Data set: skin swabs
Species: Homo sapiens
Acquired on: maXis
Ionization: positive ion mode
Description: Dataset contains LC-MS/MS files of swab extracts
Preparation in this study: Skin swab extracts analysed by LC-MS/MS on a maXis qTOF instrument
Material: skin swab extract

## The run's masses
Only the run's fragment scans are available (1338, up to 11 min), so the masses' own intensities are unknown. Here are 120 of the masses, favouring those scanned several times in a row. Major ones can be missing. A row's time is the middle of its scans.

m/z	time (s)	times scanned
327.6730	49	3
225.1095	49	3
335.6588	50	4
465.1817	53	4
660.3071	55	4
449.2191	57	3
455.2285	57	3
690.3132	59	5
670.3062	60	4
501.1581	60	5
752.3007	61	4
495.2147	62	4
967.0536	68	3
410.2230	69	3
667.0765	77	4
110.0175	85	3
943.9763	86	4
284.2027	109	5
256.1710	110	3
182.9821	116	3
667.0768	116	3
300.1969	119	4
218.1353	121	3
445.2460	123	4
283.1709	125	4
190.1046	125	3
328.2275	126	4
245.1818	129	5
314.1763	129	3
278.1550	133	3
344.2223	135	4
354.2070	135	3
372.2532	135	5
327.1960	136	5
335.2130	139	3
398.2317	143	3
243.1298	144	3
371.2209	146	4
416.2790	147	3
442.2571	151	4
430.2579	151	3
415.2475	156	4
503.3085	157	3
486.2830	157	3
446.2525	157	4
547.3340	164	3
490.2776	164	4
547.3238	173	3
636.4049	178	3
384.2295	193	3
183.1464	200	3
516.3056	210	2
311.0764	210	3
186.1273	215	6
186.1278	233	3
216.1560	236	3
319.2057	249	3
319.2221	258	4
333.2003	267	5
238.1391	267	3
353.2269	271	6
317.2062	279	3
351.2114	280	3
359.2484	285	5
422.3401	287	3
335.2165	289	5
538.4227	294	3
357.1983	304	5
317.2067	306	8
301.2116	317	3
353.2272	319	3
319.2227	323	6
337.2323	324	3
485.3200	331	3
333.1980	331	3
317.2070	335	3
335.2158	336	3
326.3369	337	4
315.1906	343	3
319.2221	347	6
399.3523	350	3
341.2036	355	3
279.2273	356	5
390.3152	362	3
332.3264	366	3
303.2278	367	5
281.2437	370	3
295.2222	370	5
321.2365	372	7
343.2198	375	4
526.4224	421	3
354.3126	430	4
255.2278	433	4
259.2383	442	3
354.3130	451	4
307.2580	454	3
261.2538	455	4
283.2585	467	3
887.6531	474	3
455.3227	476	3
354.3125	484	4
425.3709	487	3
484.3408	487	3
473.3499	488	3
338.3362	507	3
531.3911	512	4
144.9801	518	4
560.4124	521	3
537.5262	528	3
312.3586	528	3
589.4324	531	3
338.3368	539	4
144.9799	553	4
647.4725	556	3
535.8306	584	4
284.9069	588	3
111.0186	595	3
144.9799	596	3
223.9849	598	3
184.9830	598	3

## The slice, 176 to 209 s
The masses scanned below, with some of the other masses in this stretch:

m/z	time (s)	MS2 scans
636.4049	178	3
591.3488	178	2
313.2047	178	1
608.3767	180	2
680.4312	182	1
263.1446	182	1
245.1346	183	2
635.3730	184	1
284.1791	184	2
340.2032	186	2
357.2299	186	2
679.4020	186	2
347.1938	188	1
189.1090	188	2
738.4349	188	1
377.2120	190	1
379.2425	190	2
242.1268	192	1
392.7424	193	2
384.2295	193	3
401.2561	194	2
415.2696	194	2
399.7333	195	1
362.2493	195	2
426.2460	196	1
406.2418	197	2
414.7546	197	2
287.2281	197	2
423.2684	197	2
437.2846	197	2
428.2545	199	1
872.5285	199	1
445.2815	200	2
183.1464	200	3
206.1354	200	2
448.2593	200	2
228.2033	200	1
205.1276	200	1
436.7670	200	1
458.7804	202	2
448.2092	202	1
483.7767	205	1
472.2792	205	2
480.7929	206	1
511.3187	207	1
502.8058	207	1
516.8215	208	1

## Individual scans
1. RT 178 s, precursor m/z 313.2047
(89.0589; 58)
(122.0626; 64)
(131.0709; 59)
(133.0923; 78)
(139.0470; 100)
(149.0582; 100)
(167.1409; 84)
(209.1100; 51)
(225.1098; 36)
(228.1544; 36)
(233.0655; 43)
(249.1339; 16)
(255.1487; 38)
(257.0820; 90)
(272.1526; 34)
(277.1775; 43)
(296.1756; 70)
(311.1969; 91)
Mass differences fit NH3 to 296.1756. By mass alone: 89.0589 C4H9O2+.

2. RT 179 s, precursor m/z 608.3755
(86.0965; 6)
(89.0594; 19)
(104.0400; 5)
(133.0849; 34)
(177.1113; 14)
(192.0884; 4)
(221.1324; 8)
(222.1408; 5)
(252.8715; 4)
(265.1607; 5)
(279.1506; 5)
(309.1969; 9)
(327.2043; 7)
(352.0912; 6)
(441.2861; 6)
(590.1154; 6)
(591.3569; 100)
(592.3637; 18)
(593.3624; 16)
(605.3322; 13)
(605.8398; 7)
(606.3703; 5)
By mass alone: 89.0594 C4H9O2+, 86.0965 C5H12N+.

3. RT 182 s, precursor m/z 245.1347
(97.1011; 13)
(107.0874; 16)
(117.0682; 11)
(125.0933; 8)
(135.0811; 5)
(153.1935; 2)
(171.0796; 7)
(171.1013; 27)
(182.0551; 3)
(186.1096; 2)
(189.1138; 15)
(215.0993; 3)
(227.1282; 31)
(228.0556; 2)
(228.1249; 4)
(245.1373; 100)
The ion is C12H21O5+.
Fragment ions:
  245.1373 precursor
  227.1282 C12H19O4+
  189.1138 C9H17O4+
  171.1013 C9H15O3+
  135.0811 C9H11O+
  117.0682 C9H9+
  97.1011 C7H13+

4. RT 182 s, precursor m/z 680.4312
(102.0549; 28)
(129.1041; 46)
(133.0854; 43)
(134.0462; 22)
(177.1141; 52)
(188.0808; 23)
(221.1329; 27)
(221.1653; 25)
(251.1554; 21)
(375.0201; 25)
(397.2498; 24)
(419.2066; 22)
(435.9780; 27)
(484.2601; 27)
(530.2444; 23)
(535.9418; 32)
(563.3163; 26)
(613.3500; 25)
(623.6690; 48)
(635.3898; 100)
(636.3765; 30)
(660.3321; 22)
By mass alone: 102.0549 C4H8NO2+.

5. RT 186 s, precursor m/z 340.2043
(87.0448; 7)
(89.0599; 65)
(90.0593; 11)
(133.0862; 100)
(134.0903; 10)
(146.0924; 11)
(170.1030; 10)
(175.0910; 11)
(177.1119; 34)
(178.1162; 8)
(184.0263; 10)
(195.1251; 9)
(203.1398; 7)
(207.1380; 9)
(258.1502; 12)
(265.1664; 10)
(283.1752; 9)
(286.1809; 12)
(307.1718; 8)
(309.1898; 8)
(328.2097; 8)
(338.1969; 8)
By mass alone: 89.0599 C4H9O2+, 87.0448 C4H7O2+.

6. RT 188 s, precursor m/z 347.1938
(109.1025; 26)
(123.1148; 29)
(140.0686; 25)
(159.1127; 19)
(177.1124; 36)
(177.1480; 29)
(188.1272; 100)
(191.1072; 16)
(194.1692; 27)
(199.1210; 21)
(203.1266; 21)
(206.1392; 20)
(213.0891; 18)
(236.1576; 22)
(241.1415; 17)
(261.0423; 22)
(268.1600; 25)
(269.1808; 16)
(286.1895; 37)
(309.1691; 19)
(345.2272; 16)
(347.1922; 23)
By mass alone: 109.1025 C8H13+.

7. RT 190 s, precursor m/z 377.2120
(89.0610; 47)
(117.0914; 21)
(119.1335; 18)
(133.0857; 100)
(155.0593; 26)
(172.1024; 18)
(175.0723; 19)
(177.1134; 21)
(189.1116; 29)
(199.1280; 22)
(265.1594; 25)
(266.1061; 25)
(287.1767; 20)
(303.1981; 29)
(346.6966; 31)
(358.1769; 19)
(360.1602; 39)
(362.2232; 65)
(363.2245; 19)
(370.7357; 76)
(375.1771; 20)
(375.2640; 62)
Best ion formula, uncertain: C18H33O8+. This scan alone may not settle the call. Some main peaks are unassigned, so the spectrum may be mixed.

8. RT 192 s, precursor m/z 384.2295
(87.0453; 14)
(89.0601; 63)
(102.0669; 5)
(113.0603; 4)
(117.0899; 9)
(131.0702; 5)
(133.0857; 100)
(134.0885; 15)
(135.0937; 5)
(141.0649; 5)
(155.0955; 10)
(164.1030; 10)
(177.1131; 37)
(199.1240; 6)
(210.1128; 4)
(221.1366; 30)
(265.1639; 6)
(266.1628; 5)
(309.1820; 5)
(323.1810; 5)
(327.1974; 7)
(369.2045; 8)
By mass alone: 89.0601 C4H9O2+, 87.0453 C4H7O2+.

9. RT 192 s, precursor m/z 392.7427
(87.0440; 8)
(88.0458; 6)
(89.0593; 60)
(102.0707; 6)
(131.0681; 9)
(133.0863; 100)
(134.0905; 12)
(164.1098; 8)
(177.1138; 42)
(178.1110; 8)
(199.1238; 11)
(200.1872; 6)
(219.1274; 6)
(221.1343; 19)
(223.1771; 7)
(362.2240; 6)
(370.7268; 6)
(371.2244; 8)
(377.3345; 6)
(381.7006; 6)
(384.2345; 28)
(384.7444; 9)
By mass alone: 89.0593 C4H9O2+, 87.0440 C4H7O2+.

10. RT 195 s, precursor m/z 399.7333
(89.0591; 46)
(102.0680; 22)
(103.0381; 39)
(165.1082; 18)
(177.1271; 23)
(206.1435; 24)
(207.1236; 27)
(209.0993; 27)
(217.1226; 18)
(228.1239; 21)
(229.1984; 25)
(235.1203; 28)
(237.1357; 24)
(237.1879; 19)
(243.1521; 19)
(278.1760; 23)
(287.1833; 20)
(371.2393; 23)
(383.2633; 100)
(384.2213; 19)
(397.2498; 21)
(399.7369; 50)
By mass alone: 103.0381 C4H7O3+, 89.0591 C4H9O2+.

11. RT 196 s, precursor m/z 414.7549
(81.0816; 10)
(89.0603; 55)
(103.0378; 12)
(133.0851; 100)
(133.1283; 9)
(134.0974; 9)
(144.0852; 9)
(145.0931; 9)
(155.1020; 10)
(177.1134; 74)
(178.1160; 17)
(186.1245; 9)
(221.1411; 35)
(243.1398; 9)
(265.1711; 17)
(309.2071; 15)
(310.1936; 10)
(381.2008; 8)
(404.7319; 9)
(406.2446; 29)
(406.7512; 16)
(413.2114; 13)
By mass alone: 103.0378 C4H7O3+, 89.0603 C4H9O2+.

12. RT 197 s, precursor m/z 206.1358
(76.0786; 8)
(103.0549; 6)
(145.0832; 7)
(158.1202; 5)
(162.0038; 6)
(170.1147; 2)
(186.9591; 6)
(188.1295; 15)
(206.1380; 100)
The ion is C9H20NO4+. This scan alone may not settle the call.

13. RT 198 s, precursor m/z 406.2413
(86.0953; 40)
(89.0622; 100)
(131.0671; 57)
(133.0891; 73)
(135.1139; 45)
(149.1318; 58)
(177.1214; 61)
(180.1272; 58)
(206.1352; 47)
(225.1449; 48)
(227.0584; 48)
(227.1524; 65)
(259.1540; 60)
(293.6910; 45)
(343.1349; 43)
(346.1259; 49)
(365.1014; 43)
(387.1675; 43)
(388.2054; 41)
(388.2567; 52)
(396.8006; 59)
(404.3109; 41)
By mass alone: 86.0953 C5H12N+.

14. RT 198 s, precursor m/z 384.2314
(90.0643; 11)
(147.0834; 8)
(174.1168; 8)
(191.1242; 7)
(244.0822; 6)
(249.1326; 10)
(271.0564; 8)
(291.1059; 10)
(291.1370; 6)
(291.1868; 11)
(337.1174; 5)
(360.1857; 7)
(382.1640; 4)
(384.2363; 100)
Best ion formula, uncertain: C18H35NNaO6+. This ion alone may not settle the call.

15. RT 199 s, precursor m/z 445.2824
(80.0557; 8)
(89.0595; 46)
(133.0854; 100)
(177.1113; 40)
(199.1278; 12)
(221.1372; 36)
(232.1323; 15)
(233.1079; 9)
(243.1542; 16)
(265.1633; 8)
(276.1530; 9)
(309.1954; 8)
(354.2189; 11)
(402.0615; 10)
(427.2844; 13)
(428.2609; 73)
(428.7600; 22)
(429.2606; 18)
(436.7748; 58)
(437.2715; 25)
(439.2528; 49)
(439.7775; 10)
Mass differences fit C3H9NO2 to 354.2189. By mass alone: 89.0595 C4H9O2+.

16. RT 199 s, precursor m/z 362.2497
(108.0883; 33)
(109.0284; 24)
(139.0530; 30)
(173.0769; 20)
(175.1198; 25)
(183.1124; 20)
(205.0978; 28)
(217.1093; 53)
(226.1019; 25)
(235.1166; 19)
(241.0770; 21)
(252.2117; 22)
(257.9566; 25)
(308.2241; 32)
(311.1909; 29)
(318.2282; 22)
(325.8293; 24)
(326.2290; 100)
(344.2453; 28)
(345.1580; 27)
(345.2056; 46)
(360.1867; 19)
Best ion formula, uncertain: C18H36NO6+. This scan alone may not settle the call.

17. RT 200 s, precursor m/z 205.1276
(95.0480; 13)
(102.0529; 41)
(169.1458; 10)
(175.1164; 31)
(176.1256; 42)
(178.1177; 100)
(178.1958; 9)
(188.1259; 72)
Mass differences fit HCN to 178.1177, CH2O to 175.1164.

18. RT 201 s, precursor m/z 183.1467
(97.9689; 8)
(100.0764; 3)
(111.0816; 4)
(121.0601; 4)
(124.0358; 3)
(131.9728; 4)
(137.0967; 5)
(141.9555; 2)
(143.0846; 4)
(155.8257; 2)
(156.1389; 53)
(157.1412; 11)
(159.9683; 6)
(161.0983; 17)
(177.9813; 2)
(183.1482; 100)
C10H19N2O+; most likely C10H18N2O as [M+H]+. No structure assigned. This scan alone may not settle the call.
Fragment ions:
  183.1482 precursor
  156.1389 C9H18NO+
  137.0967 C9H13O+
  111.0816 C7H11O+
  100.0764 C5H10NO+

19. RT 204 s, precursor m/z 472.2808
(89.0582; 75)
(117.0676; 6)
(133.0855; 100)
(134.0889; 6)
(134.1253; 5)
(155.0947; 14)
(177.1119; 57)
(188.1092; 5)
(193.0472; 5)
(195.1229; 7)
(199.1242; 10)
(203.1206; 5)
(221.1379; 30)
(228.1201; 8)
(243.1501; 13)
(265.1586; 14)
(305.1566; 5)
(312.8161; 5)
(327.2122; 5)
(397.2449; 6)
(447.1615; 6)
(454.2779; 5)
Best ion formula, uncertain: C20H42NO11+. This scan alone may not settle the call.
Fragment ions:
  397.2449 C18H37O9+
  228.1201 C11H18NO4+
  221.1379 C10H21O5+
  195.1229 C8H19O5+
  193.0472 C10H9O4+
  177.1119 C8H17O4+
  133.0855 C6H13O3+
  89.0582 C4H9O2+

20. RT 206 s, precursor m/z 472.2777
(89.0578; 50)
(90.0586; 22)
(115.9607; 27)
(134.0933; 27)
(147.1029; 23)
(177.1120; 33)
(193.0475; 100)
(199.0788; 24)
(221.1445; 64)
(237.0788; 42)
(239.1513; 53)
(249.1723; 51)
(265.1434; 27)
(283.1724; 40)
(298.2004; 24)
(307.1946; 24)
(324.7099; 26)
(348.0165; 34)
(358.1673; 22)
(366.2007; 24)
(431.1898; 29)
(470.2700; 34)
Best ion formula, uncertain: C20H42NO11+. This scan alone may not settle the call.

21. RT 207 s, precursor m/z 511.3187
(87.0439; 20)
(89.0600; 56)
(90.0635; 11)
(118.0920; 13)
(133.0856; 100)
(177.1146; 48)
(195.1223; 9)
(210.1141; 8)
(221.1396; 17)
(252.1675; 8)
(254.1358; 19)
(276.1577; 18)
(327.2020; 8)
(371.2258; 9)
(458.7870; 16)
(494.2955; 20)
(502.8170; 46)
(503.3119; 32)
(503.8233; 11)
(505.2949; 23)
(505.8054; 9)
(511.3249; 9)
Mass differences fit NH3 to 494.2955. By mass alone: 89.0600 C4H9O2+, 87.0439 C4H7O2+.

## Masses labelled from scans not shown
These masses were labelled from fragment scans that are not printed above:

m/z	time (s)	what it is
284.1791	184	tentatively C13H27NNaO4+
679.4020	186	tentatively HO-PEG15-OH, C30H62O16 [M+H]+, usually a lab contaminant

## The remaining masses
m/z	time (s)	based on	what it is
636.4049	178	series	likely a PEG-type polymer or detergent, in a series with steps of C2H4O
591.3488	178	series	likely a PEG-type polymer or detergent, in a series with steps of C2H4O
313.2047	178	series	likely a PEG-type polymer or detergent, in a series with steps of C2H4O
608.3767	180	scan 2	unassigned
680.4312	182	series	likely a PEG-type polymer or detergent, in a series with steps of C2H4O
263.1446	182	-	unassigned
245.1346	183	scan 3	C12H21O5+
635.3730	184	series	likely a PEG-type polymer or detergent, in a series with steps of C2H4O
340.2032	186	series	likely a PEG-type polymer or detergent, in a series with steps of C2H4O
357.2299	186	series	likely a PEG-type polymer or detergent, in a series with steps of C2H4O
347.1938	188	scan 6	unassigned
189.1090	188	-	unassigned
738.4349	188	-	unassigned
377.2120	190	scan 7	tentatively C18H33O8+ (the spectrum may be mixed)
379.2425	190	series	likely a PEG-type polymer or detergent, in a series with steps of C2H4O
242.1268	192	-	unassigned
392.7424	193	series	likely a PEG-type polymer or detergent, in a series with steps of C2H4O
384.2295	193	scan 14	tentatively C18H35NNaO6+, in a PEG-type series, so probably a contaminant
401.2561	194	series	likely a PEG-type polymer or detergent, in a series with steps of C2H4O
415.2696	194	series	likely a PEG-type polymer or detergent, in a series with steps of C2H4O
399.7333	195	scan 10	unassigned
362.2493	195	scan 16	tentatively C18H36NO6+
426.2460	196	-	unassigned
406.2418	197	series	likely a PEG-type polymer or detergent, in a series with steps of C2H4O
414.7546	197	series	likely a PEG-type polymer or detergent, in a series with steps of C2H4O
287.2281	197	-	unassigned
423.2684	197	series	likely a PEG-type polymer or detergent, in a series with steps of C2H4O
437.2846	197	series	likely a PEG-type polymer or detergent, in a series with steps of C2H4O
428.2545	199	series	likely a PEG-type polymer or detergent, in a series with steps of C2H4O
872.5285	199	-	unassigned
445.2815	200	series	likely a PEG-type polymer or detergent, in a series with steps of C2H4O
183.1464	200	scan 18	probably C10H18N2O [M+H]+
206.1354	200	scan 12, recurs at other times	probably C9H20NO4+ (perhaps background, or a peak's tail)
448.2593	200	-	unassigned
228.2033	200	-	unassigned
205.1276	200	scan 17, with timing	probably [M+Na]+ of the molecule that gives 183.1464 (C10H18N2O)
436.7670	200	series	likely a PEG-type polymer or detergent, in a series with steps of C2H4O
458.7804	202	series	likely a PEG-type polymer or detergent, in a series with steps of C2H4O
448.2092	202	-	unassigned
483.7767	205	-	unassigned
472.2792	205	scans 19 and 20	tentatively C20H42NO11+, in a PEG-type series, so probably a contaminant
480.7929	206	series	likely a PEG-type polymer or detergent, in a series with steps of C2H4O
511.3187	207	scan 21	unassigned
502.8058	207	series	likely a PEG-type polymer or detergent, in a series with steps of C2H4O
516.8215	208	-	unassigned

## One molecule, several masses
- At 200 s, 2 masses probably come from one molecule, C10H18N2O: 183.1464 [M+H]+ and 205.1276 [M+Na]+.